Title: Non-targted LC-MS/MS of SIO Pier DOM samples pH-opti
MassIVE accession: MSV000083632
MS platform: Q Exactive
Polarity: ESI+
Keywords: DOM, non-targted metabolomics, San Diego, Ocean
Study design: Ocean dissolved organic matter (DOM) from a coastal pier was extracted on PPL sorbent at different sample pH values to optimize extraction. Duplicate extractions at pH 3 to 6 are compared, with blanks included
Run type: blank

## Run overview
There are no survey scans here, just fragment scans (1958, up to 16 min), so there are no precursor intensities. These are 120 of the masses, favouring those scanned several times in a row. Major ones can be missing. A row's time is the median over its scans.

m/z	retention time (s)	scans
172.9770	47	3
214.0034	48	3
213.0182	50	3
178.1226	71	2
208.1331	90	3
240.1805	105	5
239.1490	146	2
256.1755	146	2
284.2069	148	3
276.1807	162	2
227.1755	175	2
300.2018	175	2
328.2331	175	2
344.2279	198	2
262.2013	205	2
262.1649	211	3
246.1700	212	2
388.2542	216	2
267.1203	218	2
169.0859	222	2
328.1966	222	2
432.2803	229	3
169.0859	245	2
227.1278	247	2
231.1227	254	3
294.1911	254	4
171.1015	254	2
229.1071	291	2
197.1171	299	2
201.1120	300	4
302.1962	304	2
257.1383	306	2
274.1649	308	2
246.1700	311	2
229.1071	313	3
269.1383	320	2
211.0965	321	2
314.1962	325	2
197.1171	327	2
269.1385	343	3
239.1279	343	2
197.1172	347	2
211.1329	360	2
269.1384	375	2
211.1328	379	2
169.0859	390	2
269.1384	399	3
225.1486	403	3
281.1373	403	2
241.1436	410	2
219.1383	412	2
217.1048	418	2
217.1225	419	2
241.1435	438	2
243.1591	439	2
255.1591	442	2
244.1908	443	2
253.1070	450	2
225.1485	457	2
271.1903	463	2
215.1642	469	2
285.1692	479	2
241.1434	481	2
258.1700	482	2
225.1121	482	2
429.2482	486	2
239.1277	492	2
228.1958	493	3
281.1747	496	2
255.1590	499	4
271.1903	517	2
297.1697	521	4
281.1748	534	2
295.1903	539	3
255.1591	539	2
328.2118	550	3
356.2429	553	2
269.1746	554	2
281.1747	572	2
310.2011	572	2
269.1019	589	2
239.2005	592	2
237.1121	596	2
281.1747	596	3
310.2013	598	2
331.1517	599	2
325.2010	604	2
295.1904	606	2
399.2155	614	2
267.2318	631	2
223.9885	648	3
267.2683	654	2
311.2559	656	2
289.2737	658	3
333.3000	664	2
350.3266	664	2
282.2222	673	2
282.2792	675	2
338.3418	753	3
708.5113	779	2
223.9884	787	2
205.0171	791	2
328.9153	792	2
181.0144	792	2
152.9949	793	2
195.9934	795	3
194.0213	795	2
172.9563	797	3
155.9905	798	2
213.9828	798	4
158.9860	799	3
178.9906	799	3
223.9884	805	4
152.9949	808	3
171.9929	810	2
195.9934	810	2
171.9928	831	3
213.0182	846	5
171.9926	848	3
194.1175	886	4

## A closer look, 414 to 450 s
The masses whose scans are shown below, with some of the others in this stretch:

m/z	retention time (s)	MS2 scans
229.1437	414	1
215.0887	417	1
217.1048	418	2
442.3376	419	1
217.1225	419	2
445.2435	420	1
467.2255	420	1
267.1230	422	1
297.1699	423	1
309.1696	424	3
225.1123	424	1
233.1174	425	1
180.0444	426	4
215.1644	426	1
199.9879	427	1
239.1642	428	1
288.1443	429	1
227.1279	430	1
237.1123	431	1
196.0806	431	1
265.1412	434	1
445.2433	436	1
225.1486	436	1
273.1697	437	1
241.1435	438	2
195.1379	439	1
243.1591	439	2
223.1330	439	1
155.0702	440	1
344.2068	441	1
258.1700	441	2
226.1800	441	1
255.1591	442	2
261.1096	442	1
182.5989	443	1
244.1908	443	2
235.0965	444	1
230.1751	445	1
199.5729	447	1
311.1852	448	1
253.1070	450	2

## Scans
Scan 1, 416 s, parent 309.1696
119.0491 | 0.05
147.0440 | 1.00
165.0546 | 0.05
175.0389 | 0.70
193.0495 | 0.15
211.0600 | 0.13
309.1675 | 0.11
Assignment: The ion is C17H25O5+. (p = 0.95).
Ranked candidates for C17H24O5 [M+H]+: hexyl (E)-3-(4-hydroxy-3,5-dimethoxyphenyl)prop-2-enoate, CCCCCCOC(=O)C=Cc1cc(OC)c(O)c(OC)c1 (10%); CC(C)COc1ccc(C(=O)O)cc1CCC(=O)OC(C)C (7%); diethyl 2-(2-propan-2-yloxyphenyl)butanedioate, CCOC(=O)CC(C(=O)OCC)c1ccccc1OC(C)C (3%); not listed (80%)
Peak assignments: m/z 119.0491 C8H7O+; m/z 147.0440 C9H7O2+; m/z 165.0546 C9H9O3+; m/z 193.0495 C10H9O4+; m/z 211.0600 C10H11O5+ (loss of C7H14); m/z 309.1675 precursor

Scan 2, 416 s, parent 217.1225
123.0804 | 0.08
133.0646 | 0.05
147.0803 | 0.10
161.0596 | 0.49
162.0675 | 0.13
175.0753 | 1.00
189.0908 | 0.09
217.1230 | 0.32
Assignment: The ion is C14H17O2+. (p = 1.00).
Peak assignments: m/z 123.0804 C8H11O+ (loss of C6H6O); m/z 133.0646 C9H9O+ (loss of C5H8O); m/z 147.0803 C10H11O+ (loss of C4H6O); m/z 161.0596 C10H9O2+ (loss of C4H8); m/z 162.0675 C10H10O2+•; m/z 175.0753 C11H11O2+ (loss of C3H6); m/z 189.0908 C12H13O2+ (loss of C2H4); m/z 217.1230 precursor

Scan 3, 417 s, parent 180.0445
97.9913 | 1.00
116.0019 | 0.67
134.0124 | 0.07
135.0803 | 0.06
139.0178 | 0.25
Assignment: Probably not a sample metabolite as such: calcium adduct ion, CaC6H10N3O+. (p = 0.90)

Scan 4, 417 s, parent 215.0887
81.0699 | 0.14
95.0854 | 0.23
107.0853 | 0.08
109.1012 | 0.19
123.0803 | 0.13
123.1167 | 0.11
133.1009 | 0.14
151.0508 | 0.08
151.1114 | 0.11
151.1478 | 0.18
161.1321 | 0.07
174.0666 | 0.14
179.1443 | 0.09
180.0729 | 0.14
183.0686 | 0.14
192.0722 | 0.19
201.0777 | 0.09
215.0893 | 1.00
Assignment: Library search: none. No confident formula.

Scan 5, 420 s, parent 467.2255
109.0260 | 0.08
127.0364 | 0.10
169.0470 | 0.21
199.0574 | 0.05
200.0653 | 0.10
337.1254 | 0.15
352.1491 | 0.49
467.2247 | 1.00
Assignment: Ion formula probably C22H36NaO9+. Another ion of the same compound would help confirm this. (p = 0.87).
Peak assignments: m/z 109.0260 C4H6NaO2+; m/z 127.0364 C4H8NaO3+; m/z 169.0470 C6H10NaO4+; m/z 199.0574 C7H12NaO5+; m/z 337.1254 C15H22NaO7+; m/z 352.1491 C16H25NaO7+•; m/z 467.2247 precursor

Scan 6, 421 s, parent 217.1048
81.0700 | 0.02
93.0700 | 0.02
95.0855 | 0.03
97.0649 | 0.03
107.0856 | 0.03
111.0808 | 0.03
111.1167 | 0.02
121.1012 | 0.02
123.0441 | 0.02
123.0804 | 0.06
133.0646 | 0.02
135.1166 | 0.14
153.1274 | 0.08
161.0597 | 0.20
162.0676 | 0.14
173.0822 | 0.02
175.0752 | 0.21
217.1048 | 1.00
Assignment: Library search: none. No confident formula. By mass alone: 107.0856 C8H11+, 93.0700 C7H9+, 81.0700 C6H9+.

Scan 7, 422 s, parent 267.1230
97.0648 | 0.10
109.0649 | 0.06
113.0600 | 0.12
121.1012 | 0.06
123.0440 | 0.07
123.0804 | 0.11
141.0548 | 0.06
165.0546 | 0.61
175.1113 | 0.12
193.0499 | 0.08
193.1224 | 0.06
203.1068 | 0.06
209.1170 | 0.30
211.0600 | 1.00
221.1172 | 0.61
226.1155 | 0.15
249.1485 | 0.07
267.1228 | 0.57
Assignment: The ion is C14H19O5+. (p = 0.96).
Peak assignments: m/z 97.0648 C6H9O+; m/z 109.0649 C7H9O+; m/z 113.0600 C6H9O2+; m/z 121.1012 C9H13+; m/z 123.0440 C7H7O2+; m/z 123.0804 C8H11O+; m/z 141.0548 C7H9O3+; m/z 165.0546 C9H9O3+; m/z 175.1113 C12H15O+ (loss of C2H4O4); m/z 193.0499 C10H9O4+ (loss of C4H10O); m/z 193.1224 C12H17O2+ (loss of C2H2O3); m/z 203.1068 C13H15O2+ (loss of CH2O2 + H2O); m/z 209.1170 C12H17O3+ (loss of C2H2O2); m/z 211.0600 C10H11O5+ (loss of C4H8); m/z 221.1172 C13H17O3+ (loss of CH2O2); m/z 267.1228 precursor

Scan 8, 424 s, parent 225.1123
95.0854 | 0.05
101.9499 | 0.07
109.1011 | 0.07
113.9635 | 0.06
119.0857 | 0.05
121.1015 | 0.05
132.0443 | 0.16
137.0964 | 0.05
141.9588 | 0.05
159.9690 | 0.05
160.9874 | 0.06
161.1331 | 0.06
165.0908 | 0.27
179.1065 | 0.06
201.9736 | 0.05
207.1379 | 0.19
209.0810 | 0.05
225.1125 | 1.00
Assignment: Ion formula probably C12H17O4+.

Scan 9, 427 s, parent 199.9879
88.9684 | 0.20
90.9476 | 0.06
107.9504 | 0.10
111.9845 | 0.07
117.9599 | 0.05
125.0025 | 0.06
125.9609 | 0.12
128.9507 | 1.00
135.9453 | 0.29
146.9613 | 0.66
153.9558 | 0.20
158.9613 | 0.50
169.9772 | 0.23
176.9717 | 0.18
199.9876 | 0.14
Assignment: Reads as inorganic or metal-containing ion. (p = 0.80)

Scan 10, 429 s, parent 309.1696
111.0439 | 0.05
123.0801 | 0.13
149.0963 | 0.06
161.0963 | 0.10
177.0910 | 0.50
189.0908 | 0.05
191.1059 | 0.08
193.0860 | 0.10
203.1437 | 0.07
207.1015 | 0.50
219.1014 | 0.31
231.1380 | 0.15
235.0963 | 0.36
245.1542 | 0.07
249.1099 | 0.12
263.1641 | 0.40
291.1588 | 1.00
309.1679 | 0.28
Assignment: The ion is C17H25O5+. (p = 0.99).
Peak assignments: m/z 111.0439 C6H7O2+; m/z 123.0801 C8H11O+; m/z 149.0963 C10H13O+; m/z 161.0963 C11H13O+; m/z 177.0910 C11H13O2+; m/z 189.0908 C12H13O2+; m/z 191.1059 C12H15O2+; m/z 193.0860 C11H13O3+; m/z 203.1437 C14H19O+; m/z 207.1015 C12H15O3+; m/z 219.1014 C13H15O3+ (loss of C4H10O2); m/z 231.1380 C15H19O2+ (loss of C2H6O3); m/z 235.0963 C13H15O4+ (loss of C4H10O); m/z 245.1542 C16H21O2+ (loss of CH2O2 + H2O); m/z 263.1641 C16H23O3+ (loss of CH2O2); m/z 291.1588 C17H23O4+ (loss of H2O); m/z 309.1679 precursor

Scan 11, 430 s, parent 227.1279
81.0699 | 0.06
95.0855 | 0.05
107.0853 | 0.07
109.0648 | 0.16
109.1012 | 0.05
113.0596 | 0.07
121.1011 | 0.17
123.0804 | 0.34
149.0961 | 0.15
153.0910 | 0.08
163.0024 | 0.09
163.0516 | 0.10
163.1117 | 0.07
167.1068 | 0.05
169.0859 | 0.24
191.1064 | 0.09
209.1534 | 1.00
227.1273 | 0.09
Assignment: Ion C12H19O4+, likely [M+H]+ of C12H18O4; structure open. Some main peaks are unassigned, so the spectrum may be mixed.

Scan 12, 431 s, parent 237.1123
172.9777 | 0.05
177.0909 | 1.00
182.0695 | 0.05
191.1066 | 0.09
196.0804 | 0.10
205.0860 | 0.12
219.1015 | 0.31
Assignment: Ion C13H17O4+, likely [M+H]+ of C13H16O4; structure open. (p = 0.79).
Peak assignments: m/z 177.0909 C11H13O2+ (loss of C2H4O2); m/z 191.1066 C12H15O2+ (loss of CH2O2); m/z 205.0860 C12H13O3+ (loss of CH4O); m/z 219.1015 C13H15O3+ (loss of H2O)

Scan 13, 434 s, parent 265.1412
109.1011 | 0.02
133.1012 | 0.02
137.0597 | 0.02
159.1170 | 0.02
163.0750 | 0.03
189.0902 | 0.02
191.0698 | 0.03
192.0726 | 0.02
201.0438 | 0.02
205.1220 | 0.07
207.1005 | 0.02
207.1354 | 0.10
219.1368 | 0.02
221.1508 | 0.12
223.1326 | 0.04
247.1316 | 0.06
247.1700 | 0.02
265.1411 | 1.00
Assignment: Ion C13H22NaO4+, likely [M+Na]+ of C13H22O4; structure open. (p = 0.73).
Peak assignments: m/z 109.1011 C8H13+; m/z 133.1012 C10H13+; m/z 137.0597 C8H9O2+; m/z 159.1170 C12H15+; m/z 163.0750 C10H11O2+; m/z 205.1220 C13H17O2+; m/z 207.1354 C11H20NaO2+ (loss of C2H2O2); m/z 221.1508 C12H22NaO2+ (loss of CO2); m/z 223.1326 C13H19O3+; m/z 265.1411 precursor

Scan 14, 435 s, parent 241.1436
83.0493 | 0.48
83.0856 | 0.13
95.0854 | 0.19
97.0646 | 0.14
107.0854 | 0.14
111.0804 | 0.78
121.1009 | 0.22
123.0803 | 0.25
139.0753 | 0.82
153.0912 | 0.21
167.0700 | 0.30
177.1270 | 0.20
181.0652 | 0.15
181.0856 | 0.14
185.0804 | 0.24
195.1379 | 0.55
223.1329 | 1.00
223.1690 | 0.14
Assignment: The ion is C13H21O4+. (p = 1.00).
Peak assignments: m/z 83.0493 C5H7O+; m/z 83.0856 C6H11+; m/z 95.0854 C7H11+; m/z 97.0646 C6H9O+; m/z 107.0854 C8H11+; m/z 111.0804 C7H11O+; m/z 121.1009 C9H13+; m/z 123.0803 C8H11O+; m/z 139.0753 C8H11O2+; m/z 153.0912 C9H13O2+ (loss of C4H8O2); m/z 167.0700 C9H11O3+ (loss of C4H10O); m/z 177.1270 C12H17O+ (loss of CH2O2 + H2O); m/z 181.0856 C10H13O3+ (loss of C3H8O); m/z 185.0804 C9H13O4+ (loss of C4H8); m/z 195.1379 C12H19O2+ (loss of CH2O2); m/z 223.1329 C13H19O3+ (loss of H2O)

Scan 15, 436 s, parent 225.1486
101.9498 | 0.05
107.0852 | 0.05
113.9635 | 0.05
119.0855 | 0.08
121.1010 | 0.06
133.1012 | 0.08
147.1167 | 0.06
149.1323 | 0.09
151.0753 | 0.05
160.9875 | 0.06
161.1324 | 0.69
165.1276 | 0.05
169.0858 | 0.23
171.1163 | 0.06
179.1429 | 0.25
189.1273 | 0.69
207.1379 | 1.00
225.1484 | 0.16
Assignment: The ion is C13H21O3+. (p = 1.00).
Peak assignments: m/z 107.0852 C8H11+; m/z 119.0855 C9H11+; m/z 121.1010 C9H13+; m/z 133.1012 C10H13+ (loss of C3H8O3); m/z 147.1167 C11H15+ (loss of C2H6O3); m/z 149.1323 C11H17+ (loss of C2H4O3); m/z 151.0753 C9H11O2+ (loss of C4H10O); m/z 161.1324 C12H17+ (loss of CH2O2 + H2O); m/z 165.1276 C11H17O+ (loss of C2H4O2); m/z 169.0858 C9H13O3+ (loss of C4H8); m/z 171.1163 C13H15+ (loss of 3 H2O); m/z 179.1429 C12H19O+ (loss of CH2O2); m/z 189.1273 C13H17O+ (loss of 2 H2O); m/z 207.1379 C13H19O2+ (loss of H2O); m/z 225.1484 precursor

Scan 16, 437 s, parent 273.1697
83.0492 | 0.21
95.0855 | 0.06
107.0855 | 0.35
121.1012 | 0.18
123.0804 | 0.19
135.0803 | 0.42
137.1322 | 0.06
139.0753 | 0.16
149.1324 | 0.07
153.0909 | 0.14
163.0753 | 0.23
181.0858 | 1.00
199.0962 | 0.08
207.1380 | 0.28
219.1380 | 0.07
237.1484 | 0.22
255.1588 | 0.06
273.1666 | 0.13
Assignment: Ion formula probably C14H25O5+. (p = 0.57).
Peak assignments: m/z 83.0492 C5H7O+; m/z 95.0855 C7H11+; m/z 107.0855 C8H11+; m/z 121.1012 C9H13+; m/z 123.0804 C8H11O+; m/z 135.0803 C9H11O+; m/z 137.1322 C10H17+; m/z 139.0753 C8H11O2+; m/z 149.1324 C11H17+; m/z 153.0909 C9H13O2+; m/z 199.0962 C10H15O4+ (loss of C4H10O); m/z 207.1380 C13H19O2+; m/z 219.1380 C14H19O2+ (loss of 3 H2O); m/z 237.1484 C14H21O3+ (loss of 2 H2O); m/z 255.1588 C14H23O4+ (loss of H2O); m/z 273.1666 precursor

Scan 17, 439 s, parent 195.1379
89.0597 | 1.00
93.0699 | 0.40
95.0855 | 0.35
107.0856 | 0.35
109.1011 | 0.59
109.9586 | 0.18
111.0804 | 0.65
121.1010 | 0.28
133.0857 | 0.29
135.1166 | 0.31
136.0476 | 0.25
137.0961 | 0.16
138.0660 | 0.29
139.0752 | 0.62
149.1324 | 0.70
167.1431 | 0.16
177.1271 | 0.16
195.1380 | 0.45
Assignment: Ion C12H19O2+, likely [M+H]+ of C12H18O2; structure open. (p = 0.82).
Peak assignments: m/z 93.0699 C7H9+; m/z 95.0855 C7H11+; m/z 107.0856 C8H11+ (loss of C4H8O2); m/z 109.1011 C8H13+ (loss of C4H6O2); m/z 111.0804 C7H11O+ (loss of C5H8O); m/z 121.1010 C9H13+ (loss of C3H6O2); m/z 135.1166 C10H15+ (loss of C2H4O2); m/z 137.0961 C9H13O+ (loss of C3H6O); m/z 139.0752 C8H11O2+ (loss of C4H8); m/z 149.1324 C11H17+ (loss of CH2O2); m/z 167.1431 C11H19O+ (loss of CO); m/z 177.1271 C12H17O+ (loss of H2O); m/z 195.1380 precursor

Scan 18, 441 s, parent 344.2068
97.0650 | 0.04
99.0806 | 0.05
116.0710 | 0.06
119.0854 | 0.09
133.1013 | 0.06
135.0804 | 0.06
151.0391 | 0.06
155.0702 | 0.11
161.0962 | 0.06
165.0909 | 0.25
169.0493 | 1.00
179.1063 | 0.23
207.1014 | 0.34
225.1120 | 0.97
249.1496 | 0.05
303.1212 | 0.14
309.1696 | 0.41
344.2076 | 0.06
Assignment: Ion C17H30NO6+, likely [M+NH4]+ of C17H26O6; structure open. (p = 0.95).
Peak assignments: m/z 97.0650 C6H9O+; m/z 99.0806 C6H11O+; m/z 119.0854 C9H11+; m/z 133.1013 C10H13+; m/z 135.0804 C9H11O+; m/z 151.0391 C8H7O3+; m/z 155.0702 C8H11O3+; m/z 161.0962 C11H13O+; m/z 165.0909 C10H13O2+; m/z 169.0493 C8H9O4+; m/z 179.1063 C11H15O2+; m/z 225.1120 C12H17O4+; m/z 309.1696 C17H25O5+ (loss of H2O + NH3); m/z 344.2076 precursor

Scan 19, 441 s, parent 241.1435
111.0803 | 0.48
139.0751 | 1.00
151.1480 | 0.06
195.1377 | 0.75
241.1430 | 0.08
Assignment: The ion is C13H21O4+. (p = 0.99).
Peak assignments: m/z 111.0803 C7H11O+; m/z 139.0751 C8H11O2+; m/z 151.1480 C11H19+ (loss of C2H2O4); m/z 195.1377 C12H19O2+ (loss of CH2O2); m/z 241.1430 precursor

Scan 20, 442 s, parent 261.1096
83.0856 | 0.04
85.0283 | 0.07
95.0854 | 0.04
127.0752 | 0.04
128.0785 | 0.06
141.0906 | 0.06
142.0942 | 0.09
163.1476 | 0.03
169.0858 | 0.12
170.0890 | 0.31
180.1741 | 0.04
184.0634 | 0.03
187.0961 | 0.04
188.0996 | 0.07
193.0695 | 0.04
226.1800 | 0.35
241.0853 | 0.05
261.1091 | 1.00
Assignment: Ion formula probably C13H18NaO4+. This scan alone may not settle the call.

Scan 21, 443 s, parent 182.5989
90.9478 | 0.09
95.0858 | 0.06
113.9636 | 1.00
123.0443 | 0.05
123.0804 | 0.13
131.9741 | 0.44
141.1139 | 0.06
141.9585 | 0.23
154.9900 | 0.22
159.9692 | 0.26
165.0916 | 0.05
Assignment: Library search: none. No confident formula.

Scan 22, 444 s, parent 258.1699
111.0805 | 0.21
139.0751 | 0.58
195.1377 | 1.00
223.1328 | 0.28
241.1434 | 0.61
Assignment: The ion is C13H24NO4+. (p = 1.00).
Peak assignments: m/z 111.0805 C7H11O+; m/z 139.0751 C8H11O2+; m/z 195.1377 C12H19O2+ (loss of CH5NO2); m/z 223.1328 C13H19O3+ (loss of H2O + NH3); m/z 241.1434 C13H21O4+ (loss of NH3)

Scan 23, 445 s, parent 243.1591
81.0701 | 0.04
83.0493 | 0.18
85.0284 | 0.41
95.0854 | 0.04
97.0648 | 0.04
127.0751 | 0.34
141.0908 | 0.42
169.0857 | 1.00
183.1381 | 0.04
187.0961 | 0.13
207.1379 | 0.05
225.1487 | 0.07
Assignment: Ion C13H23O4+, likely [M+H]+ of C13H22O4; structure open. (p = 0.97).
Peak assignments: m/z 81.0701 C6H9+; m/z 83.0493 C5H7O+; m/z 85.0284 C4H5O2+; m/z 95.0854 C7H11+; m/z 97.0648 C6H9O+; m/z 127.0751 C7H11O2+; m/z 141.0908 C8H13O2+; m/z 169.0857 C9H13O3+ (loss of C4H10O); m/z 183.1381 C11H19O2+ (loss of C2H4O2); m/z 187.0961 C9H15O4+ (loss of C4H8); m/z 207.1379 C13H19O2+ (loss of 2 H2O); m/z 225.1487 C13H21O3+ (loss of H2O)

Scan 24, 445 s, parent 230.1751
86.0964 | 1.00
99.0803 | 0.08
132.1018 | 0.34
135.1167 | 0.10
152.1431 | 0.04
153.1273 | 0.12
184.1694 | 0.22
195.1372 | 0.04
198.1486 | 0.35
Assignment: Ion C12H24NO3+, likely [M+H]+ of C12H23NO3; structure open. (p = 0.91).
Peak assignments: m/z 86.0964 C5H12N+; m/z 99.0803 C6H11O+; m/z 132.1018 C6H14NO2+ (loss of C6H10O); m/z 135.1167 C10H15+; m/z 152.1431 C10H18N+ (loss of C2H6O3); m/z 153.1273 C10H17O+ (loss of C2H7NO2); m/z 184.1694 C11H22NO+ (loss of CH2O2); m/z 195.1372 C12H19O2+ (loss of H2O + NH3); m/z 198.1486 C11H20NO2+ (loss of CH4O)

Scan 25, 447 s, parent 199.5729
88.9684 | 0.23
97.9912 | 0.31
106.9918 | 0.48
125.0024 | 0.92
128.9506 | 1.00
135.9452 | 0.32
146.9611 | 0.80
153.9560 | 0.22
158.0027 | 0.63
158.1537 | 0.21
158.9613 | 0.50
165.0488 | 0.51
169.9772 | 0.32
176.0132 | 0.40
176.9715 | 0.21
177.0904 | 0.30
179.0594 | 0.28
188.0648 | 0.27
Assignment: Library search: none. No confident formula.

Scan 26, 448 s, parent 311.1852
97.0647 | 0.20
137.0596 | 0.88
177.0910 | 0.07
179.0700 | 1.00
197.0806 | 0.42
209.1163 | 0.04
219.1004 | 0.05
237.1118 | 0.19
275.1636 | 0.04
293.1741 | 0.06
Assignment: The ion is C17H27O5+. (p = 0.97).
Peak assignments: m/z 97.0647 C6H9O+; m/z 137.0596 C8H9O2+; m/z 177.0910 C11H13O2+; m/z 179.0700 C10H11O3+; m/z 197.0806 C10H13O4+; m/z 209.1163 C12H17O3+; m/z 237.1118 C13H17O4+ (loss of C4H10O); m/z 275.1636 C17H23O3+ (loss of 2 H2O); m/z 293.1741 C17H25O4+ (loss of H2O)

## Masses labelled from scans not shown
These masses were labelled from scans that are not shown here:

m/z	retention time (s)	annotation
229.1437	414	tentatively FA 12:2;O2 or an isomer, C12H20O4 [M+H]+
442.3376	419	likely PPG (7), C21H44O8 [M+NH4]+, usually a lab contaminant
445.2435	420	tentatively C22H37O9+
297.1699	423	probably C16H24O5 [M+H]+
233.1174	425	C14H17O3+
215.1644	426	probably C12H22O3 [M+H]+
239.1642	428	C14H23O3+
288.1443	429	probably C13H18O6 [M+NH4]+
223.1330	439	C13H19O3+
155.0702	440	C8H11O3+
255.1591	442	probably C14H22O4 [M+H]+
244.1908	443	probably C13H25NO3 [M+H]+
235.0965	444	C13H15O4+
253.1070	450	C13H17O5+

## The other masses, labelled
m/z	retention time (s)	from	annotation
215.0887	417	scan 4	unknown
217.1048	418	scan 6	unknown
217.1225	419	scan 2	C14H17O2+
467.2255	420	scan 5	tentatively C22H36NaO9+
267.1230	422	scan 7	C14H19O5+
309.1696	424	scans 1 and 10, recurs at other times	C17H25O5+ (perhaps background, or a peak's tail)
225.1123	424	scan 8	tentatively C12H17O4+
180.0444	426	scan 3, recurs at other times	probably a calcium adduct ion (perhaps background, or a peak's tail)
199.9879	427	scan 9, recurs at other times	probably an inorganic or metal-containing ion (perhaps background, or a peak's tail)
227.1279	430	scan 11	probably C12H18O4 [M+H]+ (the spectrum may be mixed)
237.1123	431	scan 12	probably C13H16O4 [M+H]+
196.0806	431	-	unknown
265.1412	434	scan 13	probably C13H22O4 [M+Na]+
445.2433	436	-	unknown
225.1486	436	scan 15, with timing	probably [M+H-H2O]+ of the molecule that gives 243.1591 (C13H22O4)
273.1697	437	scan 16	tentatively C14H25O5+
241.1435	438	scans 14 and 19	C13H21O4+
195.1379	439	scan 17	probably C12H18O2 [M+H]+
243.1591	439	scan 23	probably C13H22O4 [M+H]+
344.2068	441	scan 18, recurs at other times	probably C17H26O6 [M+NH4]+ (perhaps background, or a peak's tail)
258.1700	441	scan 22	C13H24NO4+
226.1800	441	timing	probably [M+H-H2O]+ of the molecule that gives 244.1908 (C13H25NO3)
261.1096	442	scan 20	tentatively C13H18NaO4+
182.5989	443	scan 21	unknown
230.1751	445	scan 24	probably C12H23NO3 [M+H]+
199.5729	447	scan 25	unknown
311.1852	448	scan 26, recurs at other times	C17H27O5+ (perhaps background, or a peak's tail)

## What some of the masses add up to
- At 439 s, 2 masses probably come from one molecule, C13H22O4: 243.1591 [M+H]+ and 225.1486 [M+H-H2O]+.
- At 443 s, 2 masses probably come from one molecule, C13H25NO3: 244.1908 [M+H]+ and 226.1800 [M+H-H2O]+.